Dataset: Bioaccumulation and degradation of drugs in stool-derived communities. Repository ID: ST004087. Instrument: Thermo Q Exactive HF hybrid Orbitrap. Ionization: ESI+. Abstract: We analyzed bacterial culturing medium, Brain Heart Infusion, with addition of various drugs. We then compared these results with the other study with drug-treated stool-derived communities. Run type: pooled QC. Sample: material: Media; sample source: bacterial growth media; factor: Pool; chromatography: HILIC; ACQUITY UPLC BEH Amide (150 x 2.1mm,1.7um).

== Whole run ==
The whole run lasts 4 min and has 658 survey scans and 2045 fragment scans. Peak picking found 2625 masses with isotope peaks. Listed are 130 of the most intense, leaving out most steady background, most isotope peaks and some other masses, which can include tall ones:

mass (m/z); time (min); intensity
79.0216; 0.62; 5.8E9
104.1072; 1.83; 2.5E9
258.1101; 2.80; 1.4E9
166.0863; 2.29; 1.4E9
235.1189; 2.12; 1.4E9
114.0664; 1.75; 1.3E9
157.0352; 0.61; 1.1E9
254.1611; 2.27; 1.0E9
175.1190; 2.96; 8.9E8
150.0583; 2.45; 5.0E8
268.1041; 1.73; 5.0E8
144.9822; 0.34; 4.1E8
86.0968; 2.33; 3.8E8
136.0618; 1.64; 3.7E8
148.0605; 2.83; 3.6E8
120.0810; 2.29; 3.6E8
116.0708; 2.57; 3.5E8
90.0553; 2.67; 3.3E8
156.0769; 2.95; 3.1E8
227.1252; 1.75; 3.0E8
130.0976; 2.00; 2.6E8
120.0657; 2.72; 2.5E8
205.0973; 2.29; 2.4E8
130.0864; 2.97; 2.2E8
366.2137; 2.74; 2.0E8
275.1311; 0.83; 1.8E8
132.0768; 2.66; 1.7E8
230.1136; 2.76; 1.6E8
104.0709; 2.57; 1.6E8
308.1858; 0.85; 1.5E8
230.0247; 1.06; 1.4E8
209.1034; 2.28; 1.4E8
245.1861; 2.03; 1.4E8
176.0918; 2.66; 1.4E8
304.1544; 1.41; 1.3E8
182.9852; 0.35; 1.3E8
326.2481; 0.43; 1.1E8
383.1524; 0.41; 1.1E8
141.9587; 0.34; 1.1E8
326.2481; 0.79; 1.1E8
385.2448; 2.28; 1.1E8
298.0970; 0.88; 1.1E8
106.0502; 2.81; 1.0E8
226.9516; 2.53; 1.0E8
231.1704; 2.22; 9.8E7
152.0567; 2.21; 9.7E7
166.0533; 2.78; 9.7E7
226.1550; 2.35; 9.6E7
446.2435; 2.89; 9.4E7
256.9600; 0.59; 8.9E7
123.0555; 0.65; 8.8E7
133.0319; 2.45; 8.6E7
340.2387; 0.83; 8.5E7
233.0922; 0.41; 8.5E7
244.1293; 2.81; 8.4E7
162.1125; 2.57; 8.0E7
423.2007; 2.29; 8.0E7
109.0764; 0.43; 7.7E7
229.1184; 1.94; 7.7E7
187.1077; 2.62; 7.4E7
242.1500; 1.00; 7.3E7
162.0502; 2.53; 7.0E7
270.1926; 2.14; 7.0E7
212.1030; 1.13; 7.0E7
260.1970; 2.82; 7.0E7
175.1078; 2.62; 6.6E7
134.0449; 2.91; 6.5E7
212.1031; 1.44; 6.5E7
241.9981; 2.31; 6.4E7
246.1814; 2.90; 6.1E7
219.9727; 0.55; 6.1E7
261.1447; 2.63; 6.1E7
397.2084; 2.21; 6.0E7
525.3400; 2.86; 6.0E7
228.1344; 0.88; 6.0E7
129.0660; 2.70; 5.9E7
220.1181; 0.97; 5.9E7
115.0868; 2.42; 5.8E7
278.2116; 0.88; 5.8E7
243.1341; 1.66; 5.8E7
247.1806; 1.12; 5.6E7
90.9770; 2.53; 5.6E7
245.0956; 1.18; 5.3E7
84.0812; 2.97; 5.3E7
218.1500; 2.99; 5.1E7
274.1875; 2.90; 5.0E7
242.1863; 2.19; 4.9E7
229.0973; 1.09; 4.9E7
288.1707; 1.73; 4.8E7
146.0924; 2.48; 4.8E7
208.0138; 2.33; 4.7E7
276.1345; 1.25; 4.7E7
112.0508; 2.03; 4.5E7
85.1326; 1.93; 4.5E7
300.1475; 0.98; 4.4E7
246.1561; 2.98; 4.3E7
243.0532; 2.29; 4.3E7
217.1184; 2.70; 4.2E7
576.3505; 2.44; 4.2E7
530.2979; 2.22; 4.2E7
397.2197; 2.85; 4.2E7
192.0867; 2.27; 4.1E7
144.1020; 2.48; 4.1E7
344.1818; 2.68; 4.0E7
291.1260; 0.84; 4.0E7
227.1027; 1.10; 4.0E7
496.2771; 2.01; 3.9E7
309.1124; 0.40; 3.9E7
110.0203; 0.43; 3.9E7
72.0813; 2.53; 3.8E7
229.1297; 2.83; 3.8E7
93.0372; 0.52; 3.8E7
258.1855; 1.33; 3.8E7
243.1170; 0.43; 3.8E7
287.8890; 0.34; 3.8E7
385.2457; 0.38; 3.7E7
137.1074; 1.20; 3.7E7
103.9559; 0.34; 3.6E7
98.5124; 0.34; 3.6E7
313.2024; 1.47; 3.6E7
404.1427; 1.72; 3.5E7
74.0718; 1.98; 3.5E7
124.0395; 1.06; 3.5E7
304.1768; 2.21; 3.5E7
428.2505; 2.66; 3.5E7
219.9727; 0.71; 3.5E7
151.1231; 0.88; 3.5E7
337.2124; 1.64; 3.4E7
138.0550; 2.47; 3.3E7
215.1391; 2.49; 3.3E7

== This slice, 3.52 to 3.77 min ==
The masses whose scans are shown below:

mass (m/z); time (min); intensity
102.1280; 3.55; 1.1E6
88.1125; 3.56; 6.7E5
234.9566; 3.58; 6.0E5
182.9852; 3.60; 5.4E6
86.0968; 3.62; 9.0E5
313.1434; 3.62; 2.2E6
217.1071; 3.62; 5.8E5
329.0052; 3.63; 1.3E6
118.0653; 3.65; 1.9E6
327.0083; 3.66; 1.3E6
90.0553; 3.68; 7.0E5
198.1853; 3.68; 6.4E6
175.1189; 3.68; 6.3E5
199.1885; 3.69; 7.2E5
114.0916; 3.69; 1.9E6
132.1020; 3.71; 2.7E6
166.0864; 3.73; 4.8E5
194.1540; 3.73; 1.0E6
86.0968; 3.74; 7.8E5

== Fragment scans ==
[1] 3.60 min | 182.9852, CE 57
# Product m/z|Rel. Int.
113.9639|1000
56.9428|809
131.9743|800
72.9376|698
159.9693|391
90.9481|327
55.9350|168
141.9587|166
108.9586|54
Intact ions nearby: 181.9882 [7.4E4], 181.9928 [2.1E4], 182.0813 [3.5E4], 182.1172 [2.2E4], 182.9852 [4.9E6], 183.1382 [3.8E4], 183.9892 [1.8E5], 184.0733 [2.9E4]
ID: Reads as inorganic or metal-containing ion. (p = 0.80)

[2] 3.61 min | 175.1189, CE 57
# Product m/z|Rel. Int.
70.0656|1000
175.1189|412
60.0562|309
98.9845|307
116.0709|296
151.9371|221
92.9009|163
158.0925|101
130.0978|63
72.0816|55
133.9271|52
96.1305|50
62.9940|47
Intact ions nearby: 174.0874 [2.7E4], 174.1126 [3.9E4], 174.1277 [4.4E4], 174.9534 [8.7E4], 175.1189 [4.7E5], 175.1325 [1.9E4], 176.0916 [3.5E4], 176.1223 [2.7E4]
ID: [M+H]+ of C6H14N4O2; best candidate, uncertain: Arginine, NC(N)=NCCCC(N)C(=O)O. (p = 0.66). Class: Carboxylic acids and derivatives.
Ranked candidates for C6H14N4O2 [M+H]+: 66% Arginine, NC(N)=NCCCC(N)C(=O)O | 34% other
Peak formulas, by exact mass: m/z 175.1189 C6H15N4O2+ (precursor) | m/z 158.0925 C6H12N3O2+ loss of NH3 | m/z 130.0978 C5H12N3O+ loss of CH3NO | m/z 116.0709 C5H10NO2+ loss of CH5N3 | m/z 72.0816 C4H10N+ | m/z 70.0656 C4H8N+

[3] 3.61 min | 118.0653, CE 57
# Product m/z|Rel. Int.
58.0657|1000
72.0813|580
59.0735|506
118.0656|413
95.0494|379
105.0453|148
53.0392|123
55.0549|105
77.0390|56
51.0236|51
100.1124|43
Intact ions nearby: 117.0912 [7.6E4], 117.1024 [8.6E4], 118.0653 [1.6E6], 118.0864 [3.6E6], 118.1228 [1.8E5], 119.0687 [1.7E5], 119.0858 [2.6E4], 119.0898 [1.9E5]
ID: Composition C8H8N+; not identified further. The spectrum may be mixed.

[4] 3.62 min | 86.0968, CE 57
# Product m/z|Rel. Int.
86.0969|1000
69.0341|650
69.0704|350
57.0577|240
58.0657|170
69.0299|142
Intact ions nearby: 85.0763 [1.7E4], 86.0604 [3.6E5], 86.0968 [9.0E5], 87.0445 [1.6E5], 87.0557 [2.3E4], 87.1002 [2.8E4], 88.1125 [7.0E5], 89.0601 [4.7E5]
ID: Composition C5H12N+; not identified further. This scan alone may not settle the call.

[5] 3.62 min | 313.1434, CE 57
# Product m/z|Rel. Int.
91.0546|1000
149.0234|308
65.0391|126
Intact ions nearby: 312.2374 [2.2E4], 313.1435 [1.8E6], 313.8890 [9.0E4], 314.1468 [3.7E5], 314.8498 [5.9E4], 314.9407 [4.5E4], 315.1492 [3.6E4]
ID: Likely Benzyl butyl phthalate, CCCCOC(=O)c1ccccc1C(=O)OCc1ccccc1 or a close isomer (C19H20O4, [M+H]+). (p = 0.85). Class: Benzene and substituted derivatives.
Peak formulas, by exact mass: m/z 149.0234 C8H5O3+ | m/z 91.0546 C7H7+ | m/z 65.0391 C5H5+

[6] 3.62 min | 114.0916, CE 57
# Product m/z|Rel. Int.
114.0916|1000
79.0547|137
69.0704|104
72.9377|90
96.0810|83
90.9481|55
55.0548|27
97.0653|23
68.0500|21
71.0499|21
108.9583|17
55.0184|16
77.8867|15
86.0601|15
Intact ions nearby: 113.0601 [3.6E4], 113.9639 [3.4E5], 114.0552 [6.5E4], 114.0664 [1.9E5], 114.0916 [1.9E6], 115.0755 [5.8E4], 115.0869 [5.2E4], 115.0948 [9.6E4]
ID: [M+H]+ of C6H11NO; best candidate, uncertain: Caprolactam, OC1=NCCCCC1. (p = 0.65).
Ranked candidates: 65% Caprolactam, OC1=NCCCCC1 as [M+H]+ | 4% Aminocaproic acid, NCCCCCC(=O)O as [M+H-H2O]+ | 31% other
Peak formulas, by exact mass: m/z 114.0916 C6H12NO+ (precursor) | m/z 97.0653 C6H9O+ loss of NH3 | m/z 96.0810 C6H10N+ loss of H2O | m/z 86.0601 C4H8NO+ loss of C2H4 | m/z 79.0547 C6H7+ loss of H2O + NH3 | m/z 71.0499 C4H7O+ loss of C2H5N | m/z 69.0704 C5H9+ loss of CH3NO | m/z 68.0500 C4H6N+ loss of C2H6O | m/z 55.0548 C4H7+ loss of C2H5NO | m/z 55.0184 C3H3O+ loss of C3H9N

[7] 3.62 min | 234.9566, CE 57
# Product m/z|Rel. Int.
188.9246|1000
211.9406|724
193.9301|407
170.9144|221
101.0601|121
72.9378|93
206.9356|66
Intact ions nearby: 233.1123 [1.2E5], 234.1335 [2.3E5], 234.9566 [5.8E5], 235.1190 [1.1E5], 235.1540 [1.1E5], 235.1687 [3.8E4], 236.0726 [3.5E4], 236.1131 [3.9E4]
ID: Reads as inorganic or metal-containing ion. (p = 0.80)

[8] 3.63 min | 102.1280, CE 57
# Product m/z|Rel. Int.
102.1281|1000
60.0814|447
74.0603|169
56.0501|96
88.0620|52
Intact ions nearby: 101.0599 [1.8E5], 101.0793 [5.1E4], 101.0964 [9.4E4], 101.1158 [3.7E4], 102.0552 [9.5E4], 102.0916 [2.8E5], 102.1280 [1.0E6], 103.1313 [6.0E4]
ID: Ion formula probably C6H16N+. (p = 0.55). Class: Organonitrogen compounds.
Peak formulas, by exact mass: m/z 102.1281 C6H16N+ (precursor) | m/z 60.0814 C3H10N+ loss of C3H6

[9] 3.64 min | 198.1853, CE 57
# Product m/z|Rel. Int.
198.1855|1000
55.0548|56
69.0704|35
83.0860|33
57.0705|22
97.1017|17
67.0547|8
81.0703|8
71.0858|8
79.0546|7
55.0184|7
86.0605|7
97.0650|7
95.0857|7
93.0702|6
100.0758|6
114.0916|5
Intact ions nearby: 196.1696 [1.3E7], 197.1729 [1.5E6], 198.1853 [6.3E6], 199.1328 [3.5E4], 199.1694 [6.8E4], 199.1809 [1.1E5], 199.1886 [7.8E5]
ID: [M+H]+ of C12H23NO; best candidate, uncertain: Azacyclotridecan-2-one, O=C1CCCCCCCCCCCN1. (p = 0.59).
Ranked candidates: 59% Azacyclotridecan-2-one, O=C1CCCCCCCCCCCN1 as [M+H]+ | 3% 5-aminododecanoic acid, CCCCCCCC(N)CCCC(=O)O as [M+H-H2O]+ | 38% other
Peak formulas, by exact mass: m/z 198.1855 C12H24NO+ (precursor) | m/z 114.0916 C6H12NO+ loss of C6H12 | m/z 100.0758 C5H10NO+ loss of C7H14 | m/z 97.1017 C7H13+ | m/z 97.0650 C6H9O+ | m/z 95.0857 C7H11+ | m/z 93.0702 C7H9+ | m/z 86.0605 C4H8NO+ | m/z 83.0860 C6H11+ | m/z 81.0703 C6H9+ | m/z 79.0546 C6H7+ | m/z 71.0858 C5H11+ | m/z 69.0704 C5H9+ | m/z 67.0547 C5H7+ | m/z 57.0705 C4H9+ | m/z 55.0548 C4H7+ | m/z 55.0184 C3H3O+

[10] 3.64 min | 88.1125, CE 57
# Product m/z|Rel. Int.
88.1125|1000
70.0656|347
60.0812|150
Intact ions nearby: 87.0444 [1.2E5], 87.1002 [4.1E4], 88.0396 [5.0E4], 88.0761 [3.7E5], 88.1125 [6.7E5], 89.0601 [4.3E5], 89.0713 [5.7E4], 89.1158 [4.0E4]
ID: Ion C5H14N+, likely [M+H]+ of C5H13N; structure open.

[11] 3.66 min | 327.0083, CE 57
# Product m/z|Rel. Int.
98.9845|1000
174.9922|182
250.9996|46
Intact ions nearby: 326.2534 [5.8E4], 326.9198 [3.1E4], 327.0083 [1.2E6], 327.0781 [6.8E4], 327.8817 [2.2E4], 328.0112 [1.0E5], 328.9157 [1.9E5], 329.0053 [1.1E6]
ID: Ion formula probably C9H19Cl3O4P+.

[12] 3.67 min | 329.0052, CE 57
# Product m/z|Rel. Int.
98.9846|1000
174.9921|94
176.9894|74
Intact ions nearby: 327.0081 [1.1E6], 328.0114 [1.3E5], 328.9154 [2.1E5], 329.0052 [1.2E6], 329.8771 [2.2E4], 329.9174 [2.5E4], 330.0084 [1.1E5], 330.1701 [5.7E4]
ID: Ion formula probably C9H19Cl3O4P+. The selected precursor is its M+2 isotope peak.

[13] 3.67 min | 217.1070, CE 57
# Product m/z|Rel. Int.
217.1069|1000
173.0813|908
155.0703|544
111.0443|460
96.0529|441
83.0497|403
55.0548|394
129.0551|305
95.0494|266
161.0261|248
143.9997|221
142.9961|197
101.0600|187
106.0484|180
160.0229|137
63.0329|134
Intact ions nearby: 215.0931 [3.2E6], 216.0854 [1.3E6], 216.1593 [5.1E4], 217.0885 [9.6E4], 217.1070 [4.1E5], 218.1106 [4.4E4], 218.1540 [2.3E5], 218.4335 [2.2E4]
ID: Ion formula probably C10H17O5+. (p = 0.66).
Ranked candidates for C10H16O5 [M+H]+: 10% Lactone G (AA-DEG), O=C1CCCCC(=O)OCCOCCO1 | 90% other
Peak formulas, by exact mass: m/z 217.1069 C10H17O5+ (precursor) | m/z 173.0813 C8H13O4+ loss of C2H4O | m/z 155.0703 C8H11O3+ loss of C2H6O2 | m/z 129.0551 C6H9O3+ loss of C4H8O2 | m/z 111.0443 C6H7O2+ | m/z 101.0600 C5H9O2+ | m/z 95.0494 C6H7O+ | m/z 83.0497 C5H7O+ | m/z 55.0548 C4H7+

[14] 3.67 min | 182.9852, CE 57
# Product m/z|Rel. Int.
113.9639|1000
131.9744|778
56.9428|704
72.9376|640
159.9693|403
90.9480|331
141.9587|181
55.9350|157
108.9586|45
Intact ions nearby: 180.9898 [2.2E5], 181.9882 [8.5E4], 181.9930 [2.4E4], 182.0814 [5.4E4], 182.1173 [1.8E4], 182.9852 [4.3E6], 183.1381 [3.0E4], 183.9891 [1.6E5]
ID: Reads as inorganic or metal-containing ion. (p = 0.80)

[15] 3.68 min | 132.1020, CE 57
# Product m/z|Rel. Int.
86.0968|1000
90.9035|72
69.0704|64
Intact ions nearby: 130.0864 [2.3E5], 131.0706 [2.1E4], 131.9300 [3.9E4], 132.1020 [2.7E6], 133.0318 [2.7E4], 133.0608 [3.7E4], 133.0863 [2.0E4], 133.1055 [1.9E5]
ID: Ion C6H14NO2+, likely [M+H]+ of C6H13NO2; structure open. (p = 0.89). Class: Carboxylic acids and derivatives.
Peak formulas, by exact mass: m/z 86.0968 C5H12N+ loss of CH2O2 | m/z 69.0704 C5H9+ loss of CH5NO2

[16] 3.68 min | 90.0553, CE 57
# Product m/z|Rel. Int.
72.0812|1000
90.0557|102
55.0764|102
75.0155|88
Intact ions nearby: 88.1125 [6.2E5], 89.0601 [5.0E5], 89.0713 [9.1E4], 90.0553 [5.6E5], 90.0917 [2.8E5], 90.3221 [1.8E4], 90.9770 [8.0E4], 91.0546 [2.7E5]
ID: Composition C3H8NO2+; not identified further. This scan alone may not settle the call. Some main peaks are unassigned, so the spectrum may be mixed.

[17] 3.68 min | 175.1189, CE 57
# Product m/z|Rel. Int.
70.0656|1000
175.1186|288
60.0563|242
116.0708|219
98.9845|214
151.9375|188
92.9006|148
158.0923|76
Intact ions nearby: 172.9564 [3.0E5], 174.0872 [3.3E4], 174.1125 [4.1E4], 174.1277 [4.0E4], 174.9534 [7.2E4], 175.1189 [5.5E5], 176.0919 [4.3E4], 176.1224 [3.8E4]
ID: Likely Arginine, NC(N)=NCCCC(N)C(=O)O (C6H14N4O2, [M+H]+). (p = 0.85). Class: Carboxylic acids and derivatives.
Ranked candidates for C6H14N4O2 [M+H]+: 85% Arginine, NC(N)=NCCCC(N)C(=O)O | 15% other
Peak formulas, by exact mass: m/z 175.1186 C6H15N4O2+ (precursor) | m/z 158.0923 C6H12N3O2+ loss of NH3 | m/z 116.0708 C5H10NO2+ (*CCCC(N)C(=O)O) | m/z 70.0656 C4H8N+

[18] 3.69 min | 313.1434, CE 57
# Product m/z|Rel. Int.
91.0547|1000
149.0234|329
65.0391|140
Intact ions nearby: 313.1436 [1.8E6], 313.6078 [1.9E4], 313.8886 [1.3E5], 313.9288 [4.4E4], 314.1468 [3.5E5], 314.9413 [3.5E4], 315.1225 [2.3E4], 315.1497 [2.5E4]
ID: Likely Benzyl butyl phthalate, CCCCOC(=O)c1ccccc1C(=O)OCc1ccccc1 or a close isomer (C19H20O4, [M+H]+). (p = 0.85). Class: Benzene and substituted derivatives.
Peak formulas, by exact mass: m/z 149.0234 C8H5O3+ | m/z 91.0547 C7H7+ | m/z 65.0391 C5H5+

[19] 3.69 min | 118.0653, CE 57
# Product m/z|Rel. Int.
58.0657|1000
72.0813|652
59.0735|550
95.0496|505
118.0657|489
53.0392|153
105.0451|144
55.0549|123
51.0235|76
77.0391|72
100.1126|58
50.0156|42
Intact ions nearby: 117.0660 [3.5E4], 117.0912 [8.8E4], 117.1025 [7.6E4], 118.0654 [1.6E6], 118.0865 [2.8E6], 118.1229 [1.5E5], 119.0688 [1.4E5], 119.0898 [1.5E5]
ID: Composition C8H8N+; not identified further. The spectrum may be mixed.

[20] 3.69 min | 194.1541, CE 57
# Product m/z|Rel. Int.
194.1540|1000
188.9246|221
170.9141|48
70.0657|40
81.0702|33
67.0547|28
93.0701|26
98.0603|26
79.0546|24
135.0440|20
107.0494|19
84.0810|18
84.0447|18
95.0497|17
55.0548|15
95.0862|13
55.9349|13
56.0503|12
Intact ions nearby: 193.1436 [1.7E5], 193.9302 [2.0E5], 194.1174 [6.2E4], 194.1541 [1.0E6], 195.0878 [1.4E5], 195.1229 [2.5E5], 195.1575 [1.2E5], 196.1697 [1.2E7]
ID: Composition C12H20NO+; not identified further.

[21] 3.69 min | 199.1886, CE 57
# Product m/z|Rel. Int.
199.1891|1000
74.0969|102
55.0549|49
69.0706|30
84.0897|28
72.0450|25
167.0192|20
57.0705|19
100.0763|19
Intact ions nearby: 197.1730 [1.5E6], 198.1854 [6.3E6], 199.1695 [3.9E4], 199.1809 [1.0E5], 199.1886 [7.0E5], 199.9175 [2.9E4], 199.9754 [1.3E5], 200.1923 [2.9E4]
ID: Likely Azacyclotridecan-2-one, O=C1CCCCCCCCCCCN1 (C12H23NO, [M+H]+). The selected precursor is its M+1 isotope peak. (p = 0.71)

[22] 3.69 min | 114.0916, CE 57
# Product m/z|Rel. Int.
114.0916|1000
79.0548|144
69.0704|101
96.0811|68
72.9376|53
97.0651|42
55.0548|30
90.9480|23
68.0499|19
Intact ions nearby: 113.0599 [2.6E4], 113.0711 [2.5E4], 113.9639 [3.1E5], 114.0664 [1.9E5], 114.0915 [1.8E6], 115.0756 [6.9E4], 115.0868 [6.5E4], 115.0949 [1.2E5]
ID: [M+H]+ of C6H11NO; best candidate, uncertain: Caprolactam, OC1=NCCCCC1. (p = 0.65).
Ranked candidates: 65% Caprolactam, OC1=NCCCCC1 as [M+H]+ | 4% Aminocaproic acid, NCCCCCC(=O)O as [M+H-H2O]+ | 31% other
Peak formulas, by exact mass: m/z 114.0916 C6H12NO+ (precursor) | m/z 97.0651 C6H9O+ loss of NH3 | m/z 96.0811 C6H10N+ loss of H2O | m/z 79.0548 C6H7+ loss of H2O + NH3 | m/z 69.0704 C5H9+ loss of CH3NO | m/z 68.0499 C4H6N+ loss of C2H6O | m/z 55.0548 C4H7+ loss of C2H5NO

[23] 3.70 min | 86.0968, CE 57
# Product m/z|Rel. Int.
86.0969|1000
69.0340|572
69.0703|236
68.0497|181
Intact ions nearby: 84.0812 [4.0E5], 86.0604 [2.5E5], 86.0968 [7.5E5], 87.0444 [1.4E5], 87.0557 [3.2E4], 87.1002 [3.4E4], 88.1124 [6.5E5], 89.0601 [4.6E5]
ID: Ion formula probably C5H12N+.

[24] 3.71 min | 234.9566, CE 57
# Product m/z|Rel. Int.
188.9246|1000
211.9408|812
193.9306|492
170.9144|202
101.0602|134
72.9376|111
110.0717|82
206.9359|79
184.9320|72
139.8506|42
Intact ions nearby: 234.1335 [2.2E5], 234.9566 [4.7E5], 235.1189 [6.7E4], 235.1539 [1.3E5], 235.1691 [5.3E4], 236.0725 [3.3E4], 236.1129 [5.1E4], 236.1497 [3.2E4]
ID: Reads as inorganic or metal-containing ion. (p = 0.80)

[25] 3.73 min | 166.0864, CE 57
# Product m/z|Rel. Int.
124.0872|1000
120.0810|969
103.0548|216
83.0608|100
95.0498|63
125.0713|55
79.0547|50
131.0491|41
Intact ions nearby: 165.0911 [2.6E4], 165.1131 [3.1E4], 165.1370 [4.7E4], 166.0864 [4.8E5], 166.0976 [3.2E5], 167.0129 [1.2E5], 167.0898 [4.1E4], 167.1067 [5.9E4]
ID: Likely Phenylalanine, NC(Cc1ccccc1)C(=O)O (C9H11NO2, [M+H]+). (p = 0.89). Class: Carboxylic acids and derivatives.
Ranked candidates for C9H11NO2 [M+H]+: 89% Phenylalanine, NC(Cc1ccccc1)C(=O)O | 11% other
Peak formulas, by exact mass: m/z 131.0491 C9H7O+ loss of H2O + NH3 | m/z 120.0810 C8H10N+ phenylalanine immonium | m/z 103.0548 C8H7+ loss of CH5NO2 | m/z 95.0498 C6H7O+ loss of C3H5NO | m/z 79.0547 C6H7+ (*c1ccccc1)

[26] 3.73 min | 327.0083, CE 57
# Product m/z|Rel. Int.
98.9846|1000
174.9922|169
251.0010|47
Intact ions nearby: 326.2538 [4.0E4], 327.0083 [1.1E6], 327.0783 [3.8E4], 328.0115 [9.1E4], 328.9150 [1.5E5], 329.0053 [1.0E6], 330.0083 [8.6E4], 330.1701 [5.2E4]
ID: Ion formula probably C9H19Cl3O4P+.

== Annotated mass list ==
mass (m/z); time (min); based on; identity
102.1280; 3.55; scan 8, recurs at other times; tentatively C6H16N+ (perhaps background, or a peak's tail)
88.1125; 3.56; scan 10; probably C5H13N [M+H]+
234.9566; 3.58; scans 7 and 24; probably an inorganic or metal-containing ion
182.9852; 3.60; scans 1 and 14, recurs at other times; probably an inorganic or metal-containing ion (perhaps background, or a peak's tail)
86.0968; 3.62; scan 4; probably C5H12N+
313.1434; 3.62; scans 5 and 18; likely Benzyl butyl phthalate or an isomer, C19H20O4 [M+H]+, usually a lab contaminant
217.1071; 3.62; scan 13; tentatively C10H17O5+
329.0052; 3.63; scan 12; perhaps an isotope peak of C9H19Cl3O4P+
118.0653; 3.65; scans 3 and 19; probably C8H8N+ (the spectrum may be mixed)
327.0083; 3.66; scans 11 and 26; tentatively C9H19Cl3O4P+
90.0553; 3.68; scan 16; probably C3H8NO2+ (the spectrum may be mixed)
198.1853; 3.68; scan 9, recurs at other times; tentatively Azacyclotridecan-2-one, C12H23NO [M+H]+, usually a lab contaminant (perhaps background, or a peak's tail)
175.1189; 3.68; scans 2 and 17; likely Arginine, C6H14N4O2 [M+H]+
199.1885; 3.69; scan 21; perhaps an isotope peak of C12H24NO+
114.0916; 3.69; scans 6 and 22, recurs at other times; tentatively Caprolactam, C6H11NO [M+H]+, usually a lab contaminant (perhaps background, or a peak's tail)
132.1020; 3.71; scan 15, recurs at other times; probably C6H13NO2 [M+H]+ (perhaps background, or a peak's tail)
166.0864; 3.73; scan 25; likely Phenylalanine, C9H11NO2 [M+H]+
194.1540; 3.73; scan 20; probably C12H20NO+
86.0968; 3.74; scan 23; tentatively C5H12N+